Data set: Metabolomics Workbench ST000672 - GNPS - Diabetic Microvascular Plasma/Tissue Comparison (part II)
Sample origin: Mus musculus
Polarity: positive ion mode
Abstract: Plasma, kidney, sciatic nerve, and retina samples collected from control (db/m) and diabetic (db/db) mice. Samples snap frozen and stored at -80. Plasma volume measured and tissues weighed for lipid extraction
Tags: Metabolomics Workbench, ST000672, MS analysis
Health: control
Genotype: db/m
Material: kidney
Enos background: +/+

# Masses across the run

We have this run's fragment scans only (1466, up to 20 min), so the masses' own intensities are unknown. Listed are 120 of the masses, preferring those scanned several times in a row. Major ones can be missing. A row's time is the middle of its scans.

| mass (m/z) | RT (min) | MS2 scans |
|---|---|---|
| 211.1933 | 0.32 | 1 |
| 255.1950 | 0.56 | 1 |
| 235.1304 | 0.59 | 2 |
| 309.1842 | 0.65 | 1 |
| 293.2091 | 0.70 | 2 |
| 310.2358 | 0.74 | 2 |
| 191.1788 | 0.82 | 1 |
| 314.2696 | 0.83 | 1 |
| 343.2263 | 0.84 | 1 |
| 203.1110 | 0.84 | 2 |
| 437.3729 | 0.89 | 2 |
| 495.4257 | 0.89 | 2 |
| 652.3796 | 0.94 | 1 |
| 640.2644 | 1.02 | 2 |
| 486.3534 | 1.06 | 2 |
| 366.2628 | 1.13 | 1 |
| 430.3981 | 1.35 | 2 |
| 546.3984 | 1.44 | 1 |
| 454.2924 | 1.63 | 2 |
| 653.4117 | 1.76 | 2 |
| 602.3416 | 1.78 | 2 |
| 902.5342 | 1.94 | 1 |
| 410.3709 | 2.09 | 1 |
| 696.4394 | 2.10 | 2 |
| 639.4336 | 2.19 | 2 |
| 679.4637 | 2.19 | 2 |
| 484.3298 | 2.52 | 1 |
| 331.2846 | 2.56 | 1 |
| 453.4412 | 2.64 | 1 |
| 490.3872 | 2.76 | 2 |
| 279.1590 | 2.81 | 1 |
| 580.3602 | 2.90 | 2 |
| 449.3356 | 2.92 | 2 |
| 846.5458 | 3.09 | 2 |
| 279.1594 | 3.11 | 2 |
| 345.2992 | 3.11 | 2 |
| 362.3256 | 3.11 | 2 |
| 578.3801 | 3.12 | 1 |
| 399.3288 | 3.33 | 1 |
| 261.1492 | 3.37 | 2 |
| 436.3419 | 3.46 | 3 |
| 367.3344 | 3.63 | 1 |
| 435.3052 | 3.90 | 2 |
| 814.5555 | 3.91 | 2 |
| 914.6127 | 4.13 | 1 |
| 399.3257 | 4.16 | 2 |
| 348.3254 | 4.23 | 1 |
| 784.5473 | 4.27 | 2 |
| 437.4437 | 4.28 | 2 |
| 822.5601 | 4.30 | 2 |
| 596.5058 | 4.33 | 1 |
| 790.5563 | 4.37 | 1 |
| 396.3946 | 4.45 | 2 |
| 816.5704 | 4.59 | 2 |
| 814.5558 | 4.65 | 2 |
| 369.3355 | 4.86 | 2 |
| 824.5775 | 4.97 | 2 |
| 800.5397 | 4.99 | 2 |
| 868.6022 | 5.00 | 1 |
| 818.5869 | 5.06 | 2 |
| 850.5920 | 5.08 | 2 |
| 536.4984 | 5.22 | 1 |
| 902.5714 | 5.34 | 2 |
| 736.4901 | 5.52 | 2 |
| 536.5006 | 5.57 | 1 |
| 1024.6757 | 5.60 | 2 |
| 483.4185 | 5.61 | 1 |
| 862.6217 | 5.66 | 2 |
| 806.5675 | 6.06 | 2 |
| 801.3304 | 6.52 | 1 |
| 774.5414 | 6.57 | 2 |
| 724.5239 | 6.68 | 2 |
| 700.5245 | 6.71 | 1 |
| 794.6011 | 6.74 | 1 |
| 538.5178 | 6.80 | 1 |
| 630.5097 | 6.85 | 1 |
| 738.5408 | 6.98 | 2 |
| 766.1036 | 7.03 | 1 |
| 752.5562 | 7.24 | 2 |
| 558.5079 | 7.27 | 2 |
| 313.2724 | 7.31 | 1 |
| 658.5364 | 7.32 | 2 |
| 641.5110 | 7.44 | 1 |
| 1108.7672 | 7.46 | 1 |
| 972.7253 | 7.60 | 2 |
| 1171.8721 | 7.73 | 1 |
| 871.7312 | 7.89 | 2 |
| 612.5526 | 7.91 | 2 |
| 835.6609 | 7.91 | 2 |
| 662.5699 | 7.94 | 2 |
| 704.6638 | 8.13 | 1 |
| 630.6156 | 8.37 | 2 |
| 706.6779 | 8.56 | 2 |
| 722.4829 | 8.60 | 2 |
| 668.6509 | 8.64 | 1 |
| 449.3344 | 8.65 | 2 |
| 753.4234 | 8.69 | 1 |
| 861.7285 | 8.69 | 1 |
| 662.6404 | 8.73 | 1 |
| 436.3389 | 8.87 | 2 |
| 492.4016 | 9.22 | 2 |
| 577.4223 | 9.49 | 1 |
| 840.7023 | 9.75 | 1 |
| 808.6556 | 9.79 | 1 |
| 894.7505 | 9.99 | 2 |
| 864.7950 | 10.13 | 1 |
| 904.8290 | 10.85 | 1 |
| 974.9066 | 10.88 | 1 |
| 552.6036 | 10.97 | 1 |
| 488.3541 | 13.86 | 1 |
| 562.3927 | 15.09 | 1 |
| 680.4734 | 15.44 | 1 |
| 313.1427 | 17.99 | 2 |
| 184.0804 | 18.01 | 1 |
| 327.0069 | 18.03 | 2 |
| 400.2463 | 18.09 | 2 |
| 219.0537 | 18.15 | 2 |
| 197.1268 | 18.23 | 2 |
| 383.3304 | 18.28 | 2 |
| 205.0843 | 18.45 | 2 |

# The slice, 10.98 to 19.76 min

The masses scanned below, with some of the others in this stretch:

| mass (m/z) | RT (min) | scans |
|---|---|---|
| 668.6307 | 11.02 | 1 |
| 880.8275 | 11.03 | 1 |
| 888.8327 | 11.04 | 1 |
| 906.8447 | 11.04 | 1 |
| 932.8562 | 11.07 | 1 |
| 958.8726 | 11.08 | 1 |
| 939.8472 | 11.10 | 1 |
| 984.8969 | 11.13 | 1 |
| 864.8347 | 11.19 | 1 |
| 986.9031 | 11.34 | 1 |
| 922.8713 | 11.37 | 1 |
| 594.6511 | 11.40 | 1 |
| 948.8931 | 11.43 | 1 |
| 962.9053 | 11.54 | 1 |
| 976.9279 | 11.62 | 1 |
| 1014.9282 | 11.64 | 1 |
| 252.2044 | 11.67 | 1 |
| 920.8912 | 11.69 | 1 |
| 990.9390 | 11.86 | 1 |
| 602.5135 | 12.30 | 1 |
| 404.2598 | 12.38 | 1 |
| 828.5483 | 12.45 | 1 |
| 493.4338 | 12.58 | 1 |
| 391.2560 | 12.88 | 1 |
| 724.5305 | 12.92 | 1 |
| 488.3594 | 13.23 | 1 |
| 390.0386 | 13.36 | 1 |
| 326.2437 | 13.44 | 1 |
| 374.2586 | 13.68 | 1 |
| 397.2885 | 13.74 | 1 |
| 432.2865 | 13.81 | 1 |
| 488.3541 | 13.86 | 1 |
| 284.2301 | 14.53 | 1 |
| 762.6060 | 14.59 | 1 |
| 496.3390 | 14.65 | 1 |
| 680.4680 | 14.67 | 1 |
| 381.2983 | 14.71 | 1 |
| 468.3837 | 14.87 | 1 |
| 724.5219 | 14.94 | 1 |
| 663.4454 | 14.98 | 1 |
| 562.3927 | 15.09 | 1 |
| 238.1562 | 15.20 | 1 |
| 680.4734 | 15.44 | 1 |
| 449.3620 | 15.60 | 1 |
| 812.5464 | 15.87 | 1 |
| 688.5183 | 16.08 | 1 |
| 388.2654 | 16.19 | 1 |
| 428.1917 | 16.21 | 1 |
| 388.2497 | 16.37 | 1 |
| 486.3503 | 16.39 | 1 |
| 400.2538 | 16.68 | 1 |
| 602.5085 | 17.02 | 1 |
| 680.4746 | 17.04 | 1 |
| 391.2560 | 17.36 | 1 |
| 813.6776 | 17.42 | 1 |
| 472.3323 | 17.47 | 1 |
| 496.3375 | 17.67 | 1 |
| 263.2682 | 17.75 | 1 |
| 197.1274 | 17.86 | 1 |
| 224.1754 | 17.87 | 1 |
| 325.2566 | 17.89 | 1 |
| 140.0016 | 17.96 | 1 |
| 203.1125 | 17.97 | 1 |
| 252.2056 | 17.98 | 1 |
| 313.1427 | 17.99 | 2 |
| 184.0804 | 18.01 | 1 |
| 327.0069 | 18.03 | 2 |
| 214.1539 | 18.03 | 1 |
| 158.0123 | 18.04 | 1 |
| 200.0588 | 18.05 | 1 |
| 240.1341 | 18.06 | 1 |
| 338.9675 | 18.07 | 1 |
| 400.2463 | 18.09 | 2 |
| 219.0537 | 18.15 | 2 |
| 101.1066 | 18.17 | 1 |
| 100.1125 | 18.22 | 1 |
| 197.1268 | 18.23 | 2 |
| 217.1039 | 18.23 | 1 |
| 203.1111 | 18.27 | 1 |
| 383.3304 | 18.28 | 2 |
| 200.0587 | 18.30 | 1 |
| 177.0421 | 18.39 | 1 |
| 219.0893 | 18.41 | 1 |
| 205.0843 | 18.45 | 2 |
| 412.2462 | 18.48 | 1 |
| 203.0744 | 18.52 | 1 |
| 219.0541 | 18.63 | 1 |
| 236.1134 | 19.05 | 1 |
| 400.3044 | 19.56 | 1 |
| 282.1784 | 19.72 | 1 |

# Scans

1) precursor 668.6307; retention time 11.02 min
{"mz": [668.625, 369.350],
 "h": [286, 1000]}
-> cholesteryl ester; CE 18:1; C45H78O2; [M+NH4]+. Double-bond position and branching are not determined.

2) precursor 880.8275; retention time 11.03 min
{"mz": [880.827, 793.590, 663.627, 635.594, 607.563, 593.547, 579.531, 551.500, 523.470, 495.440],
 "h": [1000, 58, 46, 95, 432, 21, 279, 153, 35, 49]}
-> Lipid: TG 52:0 (C55H106O6, [M+NH4]+).

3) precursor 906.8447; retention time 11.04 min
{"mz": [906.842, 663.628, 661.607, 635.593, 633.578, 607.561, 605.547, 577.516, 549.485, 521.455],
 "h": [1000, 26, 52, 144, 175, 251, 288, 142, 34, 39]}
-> Level 3: TG 54:1 | C57H108O6 | [M+NH4]+.

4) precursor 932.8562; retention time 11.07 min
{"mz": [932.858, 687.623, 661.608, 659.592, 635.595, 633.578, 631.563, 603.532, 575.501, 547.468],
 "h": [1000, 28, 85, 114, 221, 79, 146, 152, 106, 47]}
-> Level 3: TG 56:2 | C59H110O6 | [M+NH4]+.

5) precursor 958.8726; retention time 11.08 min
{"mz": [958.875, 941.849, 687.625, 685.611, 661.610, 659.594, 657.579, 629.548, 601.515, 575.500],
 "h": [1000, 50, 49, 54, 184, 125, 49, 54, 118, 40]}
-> Level 3: TG 58:3 | C61H112O6 | [M+NH4]+.

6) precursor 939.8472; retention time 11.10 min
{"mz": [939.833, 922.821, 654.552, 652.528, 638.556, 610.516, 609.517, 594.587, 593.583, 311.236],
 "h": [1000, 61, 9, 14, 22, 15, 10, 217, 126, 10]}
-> Neutral losses: NH3 to 922.821. Ion formula probably C61H112NO5+. What was isolated is the M+1 isotope of that ion.

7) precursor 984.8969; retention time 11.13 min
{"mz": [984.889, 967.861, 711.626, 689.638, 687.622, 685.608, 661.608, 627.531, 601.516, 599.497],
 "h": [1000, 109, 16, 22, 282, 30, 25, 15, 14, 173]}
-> Formula only (level 4): ion C63H118NO6+; adduct uncertain.

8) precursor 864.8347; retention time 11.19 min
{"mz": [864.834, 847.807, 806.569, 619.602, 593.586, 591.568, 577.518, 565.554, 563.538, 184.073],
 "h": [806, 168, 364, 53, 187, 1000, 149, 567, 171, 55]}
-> Ion formula probably C55H110NO5+.

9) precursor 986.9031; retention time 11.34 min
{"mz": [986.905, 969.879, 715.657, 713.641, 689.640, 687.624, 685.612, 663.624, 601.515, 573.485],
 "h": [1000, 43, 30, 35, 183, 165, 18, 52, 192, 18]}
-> Level 3: TG 60:3 | C63H116O6 | [M+NH4]+.

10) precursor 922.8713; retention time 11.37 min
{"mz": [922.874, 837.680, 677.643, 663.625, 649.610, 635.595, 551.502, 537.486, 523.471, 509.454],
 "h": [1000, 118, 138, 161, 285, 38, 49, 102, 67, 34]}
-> Lipid: TG 55:0 (C58H112O6, [M+NH4]+).

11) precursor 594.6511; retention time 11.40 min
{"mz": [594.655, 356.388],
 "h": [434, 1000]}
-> Ion formula probably C40H84NO+.

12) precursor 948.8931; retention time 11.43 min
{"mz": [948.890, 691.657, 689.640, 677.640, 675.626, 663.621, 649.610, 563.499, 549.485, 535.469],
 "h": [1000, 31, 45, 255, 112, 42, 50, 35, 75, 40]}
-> triacylglycerol; TG 57:1; C60H114O6; [M+NH4]+.

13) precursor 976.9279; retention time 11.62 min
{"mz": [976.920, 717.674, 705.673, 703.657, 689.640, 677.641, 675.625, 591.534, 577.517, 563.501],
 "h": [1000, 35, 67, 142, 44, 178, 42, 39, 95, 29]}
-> Lipid: TG 59:1 (C62H118O6, [M+NH4]+).

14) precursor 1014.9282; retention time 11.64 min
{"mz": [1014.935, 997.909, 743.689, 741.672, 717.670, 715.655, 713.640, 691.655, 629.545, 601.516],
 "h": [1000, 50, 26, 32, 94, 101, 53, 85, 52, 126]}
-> Neutral losses: NH3 to 997.909. Ion formula probably C65H124NO6+.

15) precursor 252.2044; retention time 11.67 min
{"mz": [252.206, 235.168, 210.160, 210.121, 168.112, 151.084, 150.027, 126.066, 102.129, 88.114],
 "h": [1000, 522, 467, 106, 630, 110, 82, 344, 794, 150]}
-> Neutral losses: C3H6 to 210.160. Low-mass fragments fit 102.129 C6H16N+. Candidate ion formulas, none certain: C14H26N3O+ 0.11.

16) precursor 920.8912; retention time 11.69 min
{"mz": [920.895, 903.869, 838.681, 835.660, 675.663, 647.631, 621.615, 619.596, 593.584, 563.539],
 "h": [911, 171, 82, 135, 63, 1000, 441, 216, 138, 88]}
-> Ion formula probably C59H118NO5+.

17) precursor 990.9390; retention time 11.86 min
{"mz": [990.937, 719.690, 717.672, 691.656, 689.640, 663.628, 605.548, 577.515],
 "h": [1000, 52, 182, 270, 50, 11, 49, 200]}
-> Lipid: TG 60:1 (C63H120O6, [M+NH4]+).

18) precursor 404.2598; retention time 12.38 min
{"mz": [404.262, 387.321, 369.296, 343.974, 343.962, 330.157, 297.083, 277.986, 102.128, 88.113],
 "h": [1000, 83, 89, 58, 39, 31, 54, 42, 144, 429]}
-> Low-mass fragments fit 102.128 C6H16N+, 88.113 C5H14N+.

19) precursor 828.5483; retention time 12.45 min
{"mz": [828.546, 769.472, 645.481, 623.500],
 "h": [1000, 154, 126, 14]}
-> Ion formula C46H80NNaO8P+; adduct and structure open.

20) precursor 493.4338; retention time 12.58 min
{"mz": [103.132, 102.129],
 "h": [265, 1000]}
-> Low-mass fragments fit 102.129 C6H16N+. Candidate ion formulas, none certain: C30H57N2O3+ 0.22.

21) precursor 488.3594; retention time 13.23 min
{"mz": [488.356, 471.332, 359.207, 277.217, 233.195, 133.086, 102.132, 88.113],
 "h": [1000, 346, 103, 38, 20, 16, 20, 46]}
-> Tentatively CC(C)(C)CC(C)(C)c1ccc(OCCOCCOCCOCCOCCOCCO)cc1 or a related isomer (C26H46O7, [M+NH4]+).
Chance of each structure for C26H46O7 [M+NH4]+:
CC(C)(C)CC(C)(C)c1ccc(OCCOCCOCCOCCOCCOCCO)cc1 45%
other 55%

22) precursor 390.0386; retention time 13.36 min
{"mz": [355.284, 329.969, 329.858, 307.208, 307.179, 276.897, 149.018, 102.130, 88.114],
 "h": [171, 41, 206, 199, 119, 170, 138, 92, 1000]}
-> Likely inorganic or metal-containing ion. This scan alone may not settle the call.

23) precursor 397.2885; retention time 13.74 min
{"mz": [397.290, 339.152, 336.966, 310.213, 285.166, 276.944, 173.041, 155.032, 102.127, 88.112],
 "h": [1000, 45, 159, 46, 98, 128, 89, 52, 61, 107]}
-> Low-mass fragments fit 102.127 C6H16N+, 88.112 C5H14N+.

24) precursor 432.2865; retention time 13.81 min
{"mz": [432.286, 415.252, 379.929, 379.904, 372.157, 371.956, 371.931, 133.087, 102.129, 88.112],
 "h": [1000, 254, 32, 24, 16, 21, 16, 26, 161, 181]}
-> Low-mass fragments fit 102.129 C6H16N+, 88.112 C5H14N+.

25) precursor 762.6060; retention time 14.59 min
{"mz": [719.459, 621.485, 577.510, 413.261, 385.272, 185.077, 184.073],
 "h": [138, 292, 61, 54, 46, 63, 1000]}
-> A weak lead: SM 36:2;O3, C41H81N2O7P, [M+NH4]+.

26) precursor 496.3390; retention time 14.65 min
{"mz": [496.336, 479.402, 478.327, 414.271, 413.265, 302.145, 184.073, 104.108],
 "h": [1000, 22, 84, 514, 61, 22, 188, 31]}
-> Level 3: LPC 16:0 | C24H50NO7P | [M+H]+.

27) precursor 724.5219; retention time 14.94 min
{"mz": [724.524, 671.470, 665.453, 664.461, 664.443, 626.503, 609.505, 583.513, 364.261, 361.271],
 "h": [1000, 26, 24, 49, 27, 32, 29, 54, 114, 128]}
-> Neutral losses: C3H9N to 665.453. Ion formula probably C41H75NO7P+.

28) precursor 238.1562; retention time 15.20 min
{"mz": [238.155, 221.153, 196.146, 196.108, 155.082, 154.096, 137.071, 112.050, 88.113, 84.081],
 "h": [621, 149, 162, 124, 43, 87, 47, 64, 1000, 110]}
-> Neutral losses: C2H2O to 196.146. Low-mass fragments fit 88.113 C5H14N+, 84.081 C5H10N+. Candidate ion formulas, none certain: C10H25NO3P+ 0.26; C17H20N+ 0.14.

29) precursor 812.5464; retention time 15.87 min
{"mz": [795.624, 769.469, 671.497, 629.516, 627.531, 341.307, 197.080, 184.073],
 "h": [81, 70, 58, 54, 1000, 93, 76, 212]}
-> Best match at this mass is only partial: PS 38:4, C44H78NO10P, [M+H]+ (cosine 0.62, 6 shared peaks).

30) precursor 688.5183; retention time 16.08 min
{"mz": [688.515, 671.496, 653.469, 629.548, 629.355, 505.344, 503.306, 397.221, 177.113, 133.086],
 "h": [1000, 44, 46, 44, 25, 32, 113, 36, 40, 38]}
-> Neutral losses: NH3 to 671.496. Ion formula probably C34H74NO12+.

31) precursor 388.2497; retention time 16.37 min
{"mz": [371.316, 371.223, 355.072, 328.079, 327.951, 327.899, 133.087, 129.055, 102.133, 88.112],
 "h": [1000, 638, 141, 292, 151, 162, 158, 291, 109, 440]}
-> Neutral losses: NH3 to 371.223. Low-mass fragments fit 88.112 C5H14N+.

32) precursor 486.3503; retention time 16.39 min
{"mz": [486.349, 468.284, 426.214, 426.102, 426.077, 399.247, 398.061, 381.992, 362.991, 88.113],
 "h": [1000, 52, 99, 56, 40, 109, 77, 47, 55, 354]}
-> Low-mass fragments fit 88.113 C5H14N+.

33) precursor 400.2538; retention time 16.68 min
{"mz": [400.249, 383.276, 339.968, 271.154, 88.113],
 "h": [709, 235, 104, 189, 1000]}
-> Low-mass fragments fit 88.113 C5H14N+. Candidate ion formulas, none certain: C17H38NO9+ 0.14.

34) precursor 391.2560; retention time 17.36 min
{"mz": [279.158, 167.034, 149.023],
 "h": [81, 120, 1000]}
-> Candidate ion formulas, none certain: C22H35N2O4+ 0.26.

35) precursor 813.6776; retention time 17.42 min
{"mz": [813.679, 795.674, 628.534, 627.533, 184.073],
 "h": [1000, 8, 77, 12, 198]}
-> [M+H]+ of SM 42:2;O2, C47H93N2O6P (rule-based lipid annotation).

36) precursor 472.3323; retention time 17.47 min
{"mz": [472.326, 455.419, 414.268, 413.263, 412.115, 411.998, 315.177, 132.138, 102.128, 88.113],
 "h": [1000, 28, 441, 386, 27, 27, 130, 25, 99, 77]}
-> Neutral losses: C3H9N to 413.263. Low-mass fragments fit 132.138 C7H18NO+, 102.128 C6H16N+, 88.113 C5H14N+.

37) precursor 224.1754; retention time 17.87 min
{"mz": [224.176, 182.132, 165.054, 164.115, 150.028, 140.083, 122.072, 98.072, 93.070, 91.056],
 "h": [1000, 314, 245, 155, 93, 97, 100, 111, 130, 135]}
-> Low-mass fragments fit 93.070 C7H9+, 91.056 C7H7+. Commonly read as 91.056 (benzyl or tropylium), though other structures fit.

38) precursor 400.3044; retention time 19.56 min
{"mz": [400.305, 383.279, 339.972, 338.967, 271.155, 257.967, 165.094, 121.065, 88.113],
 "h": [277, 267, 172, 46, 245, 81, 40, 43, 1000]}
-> Neutral losses: NH3 to 383.279. Ion formula probably C22H42NO5+. The call may need more than this one scan.

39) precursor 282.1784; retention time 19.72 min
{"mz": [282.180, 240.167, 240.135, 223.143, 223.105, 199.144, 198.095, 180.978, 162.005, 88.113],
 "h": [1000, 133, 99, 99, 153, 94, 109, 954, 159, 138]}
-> Low-mass fragments fit 88.113 C5H14N+.

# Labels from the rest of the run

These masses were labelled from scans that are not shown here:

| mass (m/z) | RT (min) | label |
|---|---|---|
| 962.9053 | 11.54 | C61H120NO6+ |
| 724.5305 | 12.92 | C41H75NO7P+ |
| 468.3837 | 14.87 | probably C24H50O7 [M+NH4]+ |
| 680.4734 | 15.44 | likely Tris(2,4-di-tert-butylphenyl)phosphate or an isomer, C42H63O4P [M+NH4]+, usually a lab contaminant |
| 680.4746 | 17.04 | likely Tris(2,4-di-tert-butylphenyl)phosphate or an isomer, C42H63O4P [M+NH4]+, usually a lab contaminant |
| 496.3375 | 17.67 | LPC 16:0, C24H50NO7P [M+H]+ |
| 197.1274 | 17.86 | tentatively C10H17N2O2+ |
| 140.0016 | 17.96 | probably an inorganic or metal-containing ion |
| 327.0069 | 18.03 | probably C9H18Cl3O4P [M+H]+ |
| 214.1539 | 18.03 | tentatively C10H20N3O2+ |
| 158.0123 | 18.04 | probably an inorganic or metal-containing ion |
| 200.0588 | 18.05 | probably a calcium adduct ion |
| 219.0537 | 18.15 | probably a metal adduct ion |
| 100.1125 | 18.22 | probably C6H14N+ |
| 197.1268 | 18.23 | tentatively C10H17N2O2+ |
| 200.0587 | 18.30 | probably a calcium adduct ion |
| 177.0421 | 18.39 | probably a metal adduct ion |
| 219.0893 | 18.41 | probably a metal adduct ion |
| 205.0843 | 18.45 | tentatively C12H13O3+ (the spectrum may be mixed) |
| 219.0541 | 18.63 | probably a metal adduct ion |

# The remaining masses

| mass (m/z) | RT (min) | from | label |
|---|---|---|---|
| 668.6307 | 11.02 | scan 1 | CE 18:1, C45H78O2 [M+NH4]+ |
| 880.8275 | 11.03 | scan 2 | TG 52:0, C55H106O6 [M+NH4]+ |
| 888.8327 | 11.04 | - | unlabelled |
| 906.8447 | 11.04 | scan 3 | TG 54:1, C57H108O6 [M+NH4]+ |
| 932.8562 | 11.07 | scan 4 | TG 56:2, C59H110O6 [M+NH4]+ |
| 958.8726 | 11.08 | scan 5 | TG 58:3, C61H112O6 [M+NH4]+ |
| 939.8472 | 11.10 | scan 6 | perhaps an isotope peak of C61H112NO5+ |
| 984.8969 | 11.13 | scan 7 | C63H118NO6+ |
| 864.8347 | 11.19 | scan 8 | tentatively C55H110NO5+ |
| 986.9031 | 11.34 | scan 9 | TG 60:3, C63H116O6 [M+NH4]+ |
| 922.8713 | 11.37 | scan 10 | TG 55:0, C58H112O6 [M+NH4]+ |
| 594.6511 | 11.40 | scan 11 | tentatively C40H84NO+ |
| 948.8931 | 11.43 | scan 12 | TG 57:1, C60H114O6 [M+NH4]+ |
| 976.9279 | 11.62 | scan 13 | TG 59:1, C62H118O6 [M+NH4]+ |
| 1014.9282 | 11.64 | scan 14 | tentatively C65H124NO6+ |
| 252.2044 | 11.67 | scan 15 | unlabelled |
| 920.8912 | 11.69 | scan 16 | tentatively C59H118NO5+ |
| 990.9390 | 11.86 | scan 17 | TG 60:1, C63H120O6 [M+NH4]+ |
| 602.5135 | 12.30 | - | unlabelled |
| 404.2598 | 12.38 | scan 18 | unlabelled |
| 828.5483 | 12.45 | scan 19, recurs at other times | probably C46H80NNaO8P+ (perhaps background, or a peak's tail) |
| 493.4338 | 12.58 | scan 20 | unlabelled |
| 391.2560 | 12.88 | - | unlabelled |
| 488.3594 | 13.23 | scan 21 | tentatively CC(C)(C)CC(C)(C)c1ccc(OCCOCCOCCOCCOCCOCCO)cc1 or an isomer, C26H46O7 [M+NH4]+, usually a lab contaminant |
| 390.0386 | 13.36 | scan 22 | probably an inorganic or metal-containing ion |
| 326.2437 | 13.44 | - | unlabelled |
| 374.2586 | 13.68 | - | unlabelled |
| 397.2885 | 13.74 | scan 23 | unlabelled |
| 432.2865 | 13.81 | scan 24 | unlabelled |
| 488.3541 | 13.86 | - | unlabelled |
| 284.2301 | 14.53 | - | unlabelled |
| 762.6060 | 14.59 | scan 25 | tentatively SM 36:2;O3, C41H81N2O7P [M+NH4]+ |
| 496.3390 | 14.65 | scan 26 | LPC 16:0, C24H50NO7P [M+H]+ |
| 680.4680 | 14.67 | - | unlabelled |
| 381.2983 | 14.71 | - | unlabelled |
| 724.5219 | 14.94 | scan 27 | tentatively C41H75NO7P+ |
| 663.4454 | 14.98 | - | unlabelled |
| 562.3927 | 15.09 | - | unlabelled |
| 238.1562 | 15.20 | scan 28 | unlabelled |
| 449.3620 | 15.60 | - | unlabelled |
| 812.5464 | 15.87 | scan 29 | unlabelled |
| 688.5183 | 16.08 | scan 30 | tentatively C34H74NO12+ |
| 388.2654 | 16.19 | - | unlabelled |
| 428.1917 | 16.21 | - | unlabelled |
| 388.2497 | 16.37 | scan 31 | unlabelled |
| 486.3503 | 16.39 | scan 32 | unlabelled |
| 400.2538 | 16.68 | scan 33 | unlabelled |
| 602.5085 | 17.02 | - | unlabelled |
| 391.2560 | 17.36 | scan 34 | unlabelled |
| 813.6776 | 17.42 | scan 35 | SM 42:2;O2, C47H93N2O6P [M+H]+ |
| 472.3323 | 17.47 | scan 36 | unlabelled |
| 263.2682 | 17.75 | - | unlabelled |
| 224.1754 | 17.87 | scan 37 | unlabelled |
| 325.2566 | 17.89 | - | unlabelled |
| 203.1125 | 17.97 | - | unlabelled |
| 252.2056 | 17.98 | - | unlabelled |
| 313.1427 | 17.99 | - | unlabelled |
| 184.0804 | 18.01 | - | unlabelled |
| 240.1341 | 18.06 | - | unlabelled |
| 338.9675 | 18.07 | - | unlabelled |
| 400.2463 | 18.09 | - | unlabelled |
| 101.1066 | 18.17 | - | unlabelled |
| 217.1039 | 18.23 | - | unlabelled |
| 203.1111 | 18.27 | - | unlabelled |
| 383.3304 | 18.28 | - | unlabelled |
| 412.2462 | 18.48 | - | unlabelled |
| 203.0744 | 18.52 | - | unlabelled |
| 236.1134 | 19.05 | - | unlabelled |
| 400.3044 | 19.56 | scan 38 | tentatively C22H42NO5+ |
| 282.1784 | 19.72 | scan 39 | unlabelled |